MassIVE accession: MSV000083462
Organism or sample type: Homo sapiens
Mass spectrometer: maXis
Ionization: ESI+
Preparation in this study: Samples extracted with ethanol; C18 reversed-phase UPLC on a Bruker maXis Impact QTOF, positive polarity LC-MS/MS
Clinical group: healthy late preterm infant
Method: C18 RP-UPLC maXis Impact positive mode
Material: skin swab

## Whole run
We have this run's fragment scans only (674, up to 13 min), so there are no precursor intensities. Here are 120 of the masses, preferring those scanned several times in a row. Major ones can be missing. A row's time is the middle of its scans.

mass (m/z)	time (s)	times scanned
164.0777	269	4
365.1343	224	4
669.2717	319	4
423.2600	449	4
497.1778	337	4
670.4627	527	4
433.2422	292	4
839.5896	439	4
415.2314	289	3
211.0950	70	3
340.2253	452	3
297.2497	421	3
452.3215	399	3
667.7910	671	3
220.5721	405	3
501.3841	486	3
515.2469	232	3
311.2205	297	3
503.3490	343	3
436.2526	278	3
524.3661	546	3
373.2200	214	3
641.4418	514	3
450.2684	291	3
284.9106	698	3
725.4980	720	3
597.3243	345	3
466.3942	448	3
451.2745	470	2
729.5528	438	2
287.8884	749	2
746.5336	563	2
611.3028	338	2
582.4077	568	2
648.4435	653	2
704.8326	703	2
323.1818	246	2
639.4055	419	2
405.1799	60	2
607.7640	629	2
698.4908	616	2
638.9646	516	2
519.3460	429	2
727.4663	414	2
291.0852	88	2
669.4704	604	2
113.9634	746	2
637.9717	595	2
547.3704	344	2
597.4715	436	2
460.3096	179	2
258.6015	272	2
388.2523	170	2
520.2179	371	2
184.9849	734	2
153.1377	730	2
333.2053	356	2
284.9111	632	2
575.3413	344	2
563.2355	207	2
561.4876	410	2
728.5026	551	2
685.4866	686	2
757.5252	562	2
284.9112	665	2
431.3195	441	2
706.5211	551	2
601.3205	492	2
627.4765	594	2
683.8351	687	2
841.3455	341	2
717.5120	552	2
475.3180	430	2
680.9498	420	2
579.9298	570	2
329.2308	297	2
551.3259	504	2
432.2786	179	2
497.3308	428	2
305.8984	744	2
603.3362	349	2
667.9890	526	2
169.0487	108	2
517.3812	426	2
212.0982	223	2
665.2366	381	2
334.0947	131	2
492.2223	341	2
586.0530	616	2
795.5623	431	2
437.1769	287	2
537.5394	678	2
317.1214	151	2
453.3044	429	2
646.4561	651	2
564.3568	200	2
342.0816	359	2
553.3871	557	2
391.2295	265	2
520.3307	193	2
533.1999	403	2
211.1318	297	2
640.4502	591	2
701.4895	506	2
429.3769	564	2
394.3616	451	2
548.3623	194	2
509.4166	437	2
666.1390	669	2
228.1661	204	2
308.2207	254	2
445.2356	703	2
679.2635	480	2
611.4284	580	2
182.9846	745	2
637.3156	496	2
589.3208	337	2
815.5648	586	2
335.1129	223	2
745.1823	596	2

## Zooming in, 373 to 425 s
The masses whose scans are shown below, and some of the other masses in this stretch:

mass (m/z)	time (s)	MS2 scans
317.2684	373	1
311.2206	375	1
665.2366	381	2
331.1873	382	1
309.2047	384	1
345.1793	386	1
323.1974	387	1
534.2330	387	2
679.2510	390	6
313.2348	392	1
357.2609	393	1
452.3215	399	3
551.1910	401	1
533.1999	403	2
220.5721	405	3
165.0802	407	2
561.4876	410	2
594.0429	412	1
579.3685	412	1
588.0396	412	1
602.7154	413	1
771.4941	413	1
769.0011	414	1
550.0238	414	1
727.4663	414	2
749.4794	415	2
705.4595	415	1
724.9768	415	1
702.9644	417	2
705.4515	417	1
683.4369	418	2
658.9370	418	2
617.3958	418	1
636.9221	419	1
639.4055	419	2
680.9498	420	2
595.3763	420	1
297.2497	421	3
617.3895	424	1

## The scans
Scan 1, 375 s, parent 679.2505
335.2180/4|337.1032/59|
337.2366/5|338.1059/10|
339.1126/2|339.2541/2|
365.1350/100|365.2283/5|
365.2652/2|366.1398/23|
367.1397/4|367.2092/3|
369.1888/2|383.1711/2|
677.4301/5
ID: C38H40NaO10+; most likely C19H20O5 as [2M+Na]+. No structure assigned. This ion alone may not settle the call. (p = 0.76)

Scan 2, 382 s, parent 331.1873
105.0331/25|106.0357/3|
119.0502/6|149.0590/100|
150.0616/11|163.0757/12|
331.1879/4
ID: [M+Na]+ of C18H28O4; best candidate, uncertain: 2-(2-heptoxyethoxy)ethyl benzoate, CCCCCCCOCCOCCOC(=O)c1ccccc1. (p = 0.58).
Annotated peaks: 331.1879 C18H28NaO4+ precursor; 163.0757 C10H11O2+ loss of C8H17NaO2; 119.0502 C8H7O+
Structure candidates for C18H28O4 [M+Na]+, most likely first: 58% 2-(2-heptoxyethoxy)ethyl benzoate, CCCCCCCOCCOCCOC(=O)c1ccccc1; 42% other

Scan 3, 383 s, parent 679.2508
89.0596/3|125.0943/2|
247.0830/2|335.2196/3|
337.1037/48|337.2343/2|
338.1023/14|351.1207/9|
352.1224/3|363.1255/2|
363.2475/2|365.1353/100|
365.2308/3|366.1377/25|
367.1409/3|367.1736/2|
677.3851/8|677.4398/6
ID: [2M+Na]+ of C19H20O5; best candidate, uncertain: 2-(2-benzoyloxyethoxy)ethyl 4-methylbenzoate, Cc1ccc(C(=O)OCCOCCOC(=O)c2ccccc2)cc1. This ion alone may not settle the call. (p = 0.52)

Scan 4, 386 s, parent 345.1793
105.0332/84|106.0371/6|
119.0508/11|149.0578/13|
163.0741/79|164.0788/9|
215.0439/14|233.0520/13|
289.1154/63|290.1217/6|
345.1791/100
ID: C15H31NaO5P+; most likely C15H31O5P as [M+Na]+. No structure assigned. A better scan would help confirm this. (p = 0.72).
Annotated peaks: 345.1791 C15H31NaO5P+ precursor; 289.1154 C11H23NaO5P+ loss of C4H8; 215.0439 C7H13NaO4P+ loss of C8H18O; 119.0508 C8H7O+; 105.0332 C7H5O+
Structure candidates for C15H31O5P [M+Na]+, most likely first: 33% butyl 3-dibutoxyphosphorylpropanoate, CCCCOC(=O)CCP(=O)(OCCCC)OCCCC; 5% butyl 2-dibutoxyphosphorylpropanoate, CCCCOC(=O)C(C)P(=O)(OCCCC)OCCCC; 62% other

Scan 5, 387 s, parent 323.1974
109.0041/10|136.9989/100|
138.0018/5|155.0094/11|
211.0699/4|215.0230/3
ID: Comes out with scan 4, and together they fit one molecule, C15H31O5P, as [M+Na]+ there and [M+H]+ here. Likely butyl 3-dibutoxyphosphorylpropanoate, CCCCOC(=O)CCP(=O)(OCCCC)OCCCC (C15H31O5P, [M+H]+). (p = 0.72). Likely class: Organic phosphonic acids and derivatives.
Annotated peaks: 155.0094 C3H8O5P+ loss of C12H24; 136.9989 C3H6O4P+ loss of C12H26O; 109.0041 C2H6O3P+
Structure candidates for C15H31O5P [M+H]+, most likely first: 72% butyl 3-dibutoxyphosphorylpropanoate, CCCCOC(=O)CCP(=O)(OCCCC)OCCCC; 28% other

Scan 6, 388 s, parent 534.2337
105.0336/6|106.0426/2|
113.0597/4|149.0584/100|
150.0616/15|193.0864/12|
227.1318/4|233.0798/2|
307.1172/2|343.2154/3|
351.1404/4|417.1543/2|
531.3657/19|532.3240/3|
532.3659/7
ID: C27H36NO10+; most likely C27H32O10 as [M+NH4]+. No structure assigned. A better scan would help confirm this. (p = 0.87).
Annotated peaks: 351.1404 C18H23O7+ loss of C9H13NO3; 193.0864 C11H13O3+; 149.0584 C9H9O2+; 105.0336 C7H5O+
Structure candidates for C27H32O10 [M+NH4]+, most likely first: 13% O=C(CCCC(=O)OCCOCCOC(=O)c1ccccc1)OCCOCCOC(=O)c1ccccc1 (in silico); 3% CC(CC(=O)OCCOCCOC(=O)c1ccccc1)C(=O)OCCOCCOC(=O)c1ccccc1 (in silico); 84% other

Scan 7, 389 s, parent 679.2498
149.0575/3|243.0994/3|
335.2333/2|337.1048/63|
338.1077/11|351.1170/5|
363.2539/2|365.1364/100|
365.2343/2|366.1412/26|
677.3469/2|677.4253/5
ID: C38H40NaO10+; most likely C19H20O5 as [2M+Na]+. No structure assigned. This ion alone may not settle the call. (p = 0.71)

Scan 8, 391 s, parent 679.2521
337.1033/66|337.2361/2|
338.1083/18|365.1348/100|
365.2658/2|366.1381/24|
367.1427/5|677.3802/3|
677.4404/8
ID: Tentative composition C38H40NaO10+. This ion alone may not settle the call. (p = 0.68)

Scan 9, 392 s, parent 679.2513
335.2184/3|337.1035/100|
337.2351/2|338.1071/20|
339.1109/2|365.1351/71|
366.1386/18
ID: C38H40NaO10+; most likely C19H20O5 as [2M+Na]+. No structure assigned. This ion alone may not settle the call. (p = 0.75)

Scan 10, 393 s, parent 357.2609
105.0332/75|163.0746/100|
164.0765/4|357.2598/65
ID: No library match. No confident formula.

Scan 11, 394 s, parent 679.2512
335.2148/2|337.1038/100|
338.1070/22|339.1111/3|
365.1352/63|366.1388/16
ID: Tentative composition C38H40NaO10+. This ion alone may not settle the call. (p = 0.69)

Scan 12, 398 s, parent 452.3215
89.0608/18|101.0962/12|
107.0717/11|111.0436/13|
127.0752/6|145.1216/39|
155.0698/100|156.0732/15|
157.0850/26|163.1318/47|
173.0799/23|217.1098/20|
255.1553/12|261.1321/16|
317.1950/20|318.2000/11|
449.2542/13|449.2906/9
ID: [M+NH4]+ of C22H42O8; best candidate, uncertain: Bis[2-(2-butoxyethoxy)ethyl] hexandioate, CCCCOCCOCCOC(=O)CCCCC(=O)OCCOCCOCCCC. (p = 0.66).
Annotated peaks: 173.0799 C8H13O4+; 163.1318 C8H19O3+; 157.0850 C8H13O3+; 155.0698 C8H11O3+; 145.1216 C8H17O2+; 127.0752 C7H11O2+; 111.0436 C6H7O2+; 107.0717 C4H11O3+; 101.0962 C6H13O+; 89.0608 C4H9O2+
Structure candidates for C22H42O8 [M+NH4]+, most likely first: 66% Bis[2-(2-butoxyethoxy)ethyl] hexandioate, CCCCOCCOCCOC(=O)CCCCC(=O)OCCOCCOCCCC; 5% bis[2-[2-(2-methylpropoxy)ethoxy]ethyl] hexanedioate, CC(C)COCCOCCOC(=O)CCCCC(=O)OCCOCCOCC(C)C; 29% other

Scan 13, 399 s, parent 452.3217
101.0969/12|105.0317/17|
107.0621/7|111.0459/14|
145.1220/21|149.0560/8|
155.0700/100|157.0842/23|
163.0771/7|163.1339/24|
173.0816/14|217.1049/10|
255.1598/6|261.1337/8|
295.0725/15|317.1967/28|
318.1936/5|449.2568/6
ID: [M+NH4]+ of C22H42O8; best candidate, uncertain: Bis[2-(2-butoxyethoxy)ethyl] hexandioate, CCCCOCCOCCOC(=O)CCCCC(=O)OCCOCCOCCCC. (p = 0.66).
Annotated peaks: 217.1049 C10H17O5+; 173.0816 C8H13O4+; 163.1339 C8H19O3+; 163.0771 C10H11O2+; 155.0700 C8H11O3+; 145.1220 C8H17O2+; 111.0459 C6H7O2+; 101.0969 C6H13O+
Structure candidates for C22H42O8 [M+NH4]+, most likely first: 66% Bis[2-(2-butoxyethoxy)ethyl] hexandioate, CCCCOCCOCCOC(=O)CCCCC(=O)OCCOCCOCCCC; 5% bis[2-[2-(2-methylpropoxy)ethoxy]ethyl] hexanedioate, CC(C)COCCOCCOC(=O)CCCCC(=O)OCCOCCOCC(C)C; 29% other

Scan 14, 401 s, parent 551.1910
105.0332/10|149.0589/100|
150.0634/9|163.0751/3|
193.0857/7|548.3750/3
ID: Tentative composition C30H31O10+. A better scan would help confirm this. (p = 0.81).
Annotated peaks: 193.0857 C11H13O3+; 149.0589 C9H9O2+; 105.0332 C7H5O+

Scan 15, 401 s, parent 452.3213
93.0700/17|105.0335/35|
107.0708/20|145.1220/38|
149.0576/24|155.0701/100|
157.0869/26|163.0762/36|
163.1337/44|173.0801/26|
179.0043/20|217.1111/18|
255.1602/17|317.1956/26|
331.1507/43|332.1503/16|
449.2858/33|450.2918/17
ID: [M+NH4]+ of C22H42O8; best candidate, uncertain: Bis[2-(2-butoxyethoxy)ethyl] hexandioate, CCCCOCCOCCOC(=O)CCCCC(=O)OCCOCCOCCCC. (p = 0.52).
Annotated peaks: 173.0801 C8H13O4+; 163.1337 C8H19O3+; 163.0762 C10H11O2+; 157.0869 C8H13O3+; 155.0701 C8H11O3+; 145.1220 C8H17O2+; 107.0708 C4H11O3+; 105.0335 C7H5O+; 93.0700 C7H9+
Structure candidates for C22H42O8 [M+NH4]+, most likely first: 52% Bis[2-(2-butoxyethoxy)ethyl] hexandioate, CCCCOCCOCCOC(=O)CCCCC(=O)OCCOCCOCCCC; 7% bis[2-[2-(2-methylpropoxy)ethoxy]ethyl] hexanedioate, CC(C)COCCOCCOC(=O)CCCCC(=O)OCCOCCOCC(C)C; 5% bis[2-(2-butoxyethoxy)ethyl] 3-methylpentanedioate, CCCCOCCOCCOC(=O)CC(C)CC(=O)OCCOCCOCCCC; 3% bis[2-(2-butoxyethoxy)ethyl] 2-propylpropanedioate, CCCCOCCOCCOC(=O)C(CCC)C(=O)OCCOCCOCCCC; 33% other

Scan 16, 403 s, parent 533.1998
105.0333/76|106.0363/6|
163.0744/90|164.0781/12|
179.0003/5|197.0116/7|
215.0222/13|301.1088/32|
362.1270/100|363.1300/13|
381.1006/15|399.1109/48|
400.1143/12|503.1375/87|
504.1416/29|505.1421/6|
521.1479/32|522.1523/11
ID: Tentative composition C26H26FN8O4+. This spectrum alone may not be enough to confirm it. (p = 0.68).
Structure candidates for C26H25FN8O4 [M+H]+, most likely first: 50% C#CCN(Cc1cc2c(=O)[nH]c(C)nc2cc1C)c1ccc(C(=O)NC(CCc2nn[nH]n2)C(=O)O)c(F)c1; 50% other

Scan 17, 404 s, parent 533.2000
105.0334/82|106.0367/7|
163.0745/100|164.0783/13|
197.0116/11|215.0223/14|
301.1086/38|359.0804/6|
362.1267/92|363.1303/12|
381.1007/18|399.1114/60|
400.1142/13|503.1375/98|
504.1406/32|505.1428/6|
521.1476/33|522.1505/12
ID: Tentative composition C26H26FN8O4+. This spectrum alone may not be enough to confirm it. (p = 0.66).
Structure candidates for C26H25FN8O4 [M+H]+, most likely first: 50% C#CCN(Cc1cc2c(=O)[nH]c(C)nc2cc1C)c1ccc(C(=O)NC(CCc2nn[nH]n2)C(=O)O)c(F)c1; 50% other

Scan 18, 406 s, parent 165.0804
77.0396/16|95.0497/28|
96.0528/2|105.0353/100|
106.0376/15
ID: Tentative composition C10H11O2+. What was isolated is the M+2 isotope of that ion. (p = 0.70)

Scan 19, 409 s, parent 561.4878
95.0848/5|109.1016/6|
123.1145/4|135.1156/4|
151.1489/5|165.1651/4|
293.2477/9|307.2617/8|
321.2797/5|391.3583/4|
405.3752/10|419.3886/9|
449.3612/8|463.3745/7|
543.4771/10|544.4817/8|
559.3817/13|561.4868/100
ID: Ion formula C36H65O4+; adduct and structure open. (p = 1.00).
Annotated peaks: 561.4868 C36H65O4+ precursor; 543.4771 C36H63O3+ loss of H2O; 463.3745 C29H51O4+ loss of C7H14; 449.3612 C28H49O4+ loss of C8H16; 419.3886 C28H51O2+ loss of C8H14O2; 405.3752 C27H49O2+ loss of C9H16O2; 391.3583 C26H47O2+ loss of C10H18O2; 321.2797 C21H37O2+; 307.2617 C20H35O2+; 293.2477 C19H33O2+; 165.1651 C12H21+; 151.1489 C11H19+; 135.1156 C10H15+; 109.1016 C8H13+; 95.0848 C7H11+

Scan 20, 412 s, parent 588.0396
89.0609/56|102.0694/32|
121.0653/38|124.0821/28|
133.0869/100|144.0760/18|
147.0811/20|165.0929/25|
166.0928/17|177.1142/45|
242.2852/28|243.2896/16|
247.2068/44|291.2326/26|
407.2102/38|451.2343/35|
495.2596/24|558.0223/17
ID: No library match. No confident formula. Fragments with one fitting formula: 89.0609 C4H9O2+. Often a marker: 89.0609 (polyethylene glycol unit); isomers are possible.

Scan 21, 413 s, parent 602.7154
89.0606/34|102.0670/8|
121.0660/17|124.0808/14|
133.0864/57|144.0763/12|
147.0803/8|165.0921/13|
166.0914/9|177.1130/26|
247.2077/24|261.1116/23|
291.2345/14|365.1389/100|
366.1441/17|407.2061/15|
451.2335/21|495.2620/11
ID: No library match. No confident formula. Fragments with one fitting formula: 89.0606 C4H9O2+. Often a marker: 89.0606 (polyethylene glycol unit); isomers are possible.

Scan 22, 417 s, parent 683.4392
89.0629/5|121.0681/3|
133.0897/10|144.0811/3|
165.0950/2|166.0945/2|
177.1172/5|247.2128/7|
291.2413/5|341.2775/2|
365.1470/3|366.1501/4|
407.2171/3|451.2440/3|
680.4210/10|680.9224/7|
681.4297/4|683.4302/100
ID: Tentative composition C35H64NaO11+. A better scan would help confirm this.

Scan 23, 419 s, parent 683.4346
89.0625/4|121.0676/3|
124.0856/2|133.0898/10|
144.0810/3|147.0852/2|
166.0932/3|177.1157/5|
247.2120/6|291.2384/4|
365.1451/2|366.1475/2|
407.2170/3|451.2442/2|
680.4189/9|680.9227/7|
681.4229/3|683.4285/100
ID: Tentative composition C35H64NaO11+. A better scan would help confirm this.

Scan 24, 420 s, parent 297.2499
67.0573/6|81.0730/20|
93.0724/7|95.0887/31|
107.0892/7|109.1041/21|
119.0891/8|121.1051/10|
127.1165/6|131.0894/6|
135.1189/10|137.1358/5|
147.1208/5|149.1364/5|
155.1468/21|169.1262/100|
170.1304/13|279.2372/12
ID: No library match. No confident formula. Mass differences fit H2O to 279.2372.

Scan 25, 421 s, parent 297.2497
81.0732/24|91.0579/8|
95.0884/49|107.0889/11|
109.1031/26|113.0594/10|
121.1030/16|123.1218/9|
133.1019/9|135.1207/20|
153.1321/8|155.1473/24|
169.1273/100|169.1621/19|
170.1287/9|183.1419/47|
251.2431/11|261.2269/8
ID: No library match. No confident formula. Mass differences fit CH2O2 to 251.2431.

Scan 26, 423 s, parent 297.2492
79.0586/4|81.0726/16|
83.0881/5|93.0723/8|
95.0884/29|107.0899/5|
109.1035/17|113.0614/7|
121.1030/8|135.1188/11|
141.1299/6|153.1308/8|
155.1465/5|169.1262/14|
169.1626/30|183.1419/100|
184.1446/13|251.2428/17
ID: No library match. No confident formula. Mass differences fit CH2O2 to 251.2428.

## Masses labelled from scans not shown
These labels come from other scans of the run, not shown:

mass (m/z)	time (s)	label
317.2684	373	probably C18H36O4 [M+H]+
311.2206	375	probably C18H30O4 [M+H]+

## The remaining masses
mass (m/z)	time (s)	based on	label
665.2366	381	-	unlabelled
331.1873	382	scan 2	tentatively 2-(2-heptoxyethoxy)ethyl benzoate, C18H28O4 [M+Na]+, usually a lab contaminant
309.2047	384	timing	probably [M+H]+ of the molecule that gives 331.1873 (tentatively 2-(2-heptoxyethoxy)ethyl benzoate), usually a lab contaminant
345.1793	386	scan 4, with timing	probably [M+Na]+ of the molecule that gives 323.1974 (likely butyl 3-dibutoxyphosphorylpropanoate), usually a lab contaminant
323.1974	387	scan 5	likely butyl 3-dibutoxyphosphorylpropanoate, C15H31O5P [M+H]+, usually a lab contaminant
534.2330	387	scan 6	probably C27H32O10 [M+NH4]+
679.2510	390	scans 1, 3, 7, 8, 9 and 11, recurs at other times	tentatively 2-(2-benzoyloxyethoxy)ethyl 4-methylbenzoate, C19H20O5 [2M+Na]+, usually a lab contaminant (perhaps background, or a peak's tail)
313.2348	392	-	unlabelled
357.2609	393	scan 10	unlabelled
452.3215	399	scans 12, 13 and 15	tentatively Bis[2-(2-butoxyethoxy)ethyl] hexandioate, C22H42O8 [M+NH4]+, usually a lab contaminant
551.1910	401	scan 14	tentatively C30H31O10+
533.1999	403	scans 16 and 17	tentatively C26H26FN8O4+
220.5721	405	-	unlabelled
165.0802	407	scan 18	perhaps an isotope peak of C10H11O2+
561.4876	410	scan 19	C36H65O4+
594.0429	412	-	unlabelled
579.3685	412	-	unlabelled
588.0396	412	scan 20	unlabelled
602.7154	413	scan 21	unlabelled
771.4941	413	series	probably an ethoxylated polymer, one of a series with steps of C2H4O
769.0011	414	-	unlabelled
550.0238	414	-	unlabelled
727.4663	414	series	probably an ethoxylated polymer, one of a series with steps of C2H4O
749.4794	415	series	probably an ethoxylated polymer, one of a series with steps of C2H4O
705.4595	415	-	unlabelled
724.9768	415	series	probably an ethoxylated polymer, one of a series with steps of C2H4O
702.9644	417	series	probably an ethoxylated polymer, one of a series with steps of C2H4O
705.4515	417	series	probably an ethoxylated polymer, one of a series with steps of C2H4O
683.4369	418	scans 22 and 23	tentatively C35H64NaO11+, in a PEG-type series, so probably a contaminant
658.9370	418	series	probably an ethoxylated polymer, one of a series with steps of C2H4O
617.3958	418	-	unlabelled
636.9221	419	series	probably an ethoxylated polymer, one of a series with steps of C2H4O
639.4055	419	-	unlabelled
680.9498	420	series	probably an ethoxylated polymer, one of a series with steps of C2H4O
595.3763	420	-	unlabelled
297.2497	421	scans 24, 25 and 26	unlabelled
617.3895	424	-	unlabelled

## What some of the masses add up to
- At 382 s, 2 masses probably come from one molecule, tentatively 2-(2-heptoxyethoxy)ethyl benzoate (C18H28O4), usually a lab contaminant: 331.1873 [M+Na]+ and 309.2047 [M+H]+.
- At 387 s, 2 masses probably come from one molecule, likely butyl 3-dibutoxyphosphorylpropanoate (C15H31O5P), usually a lab contaminant: 323.1974 [M+H]+ and 345.1793 [M+Na]+.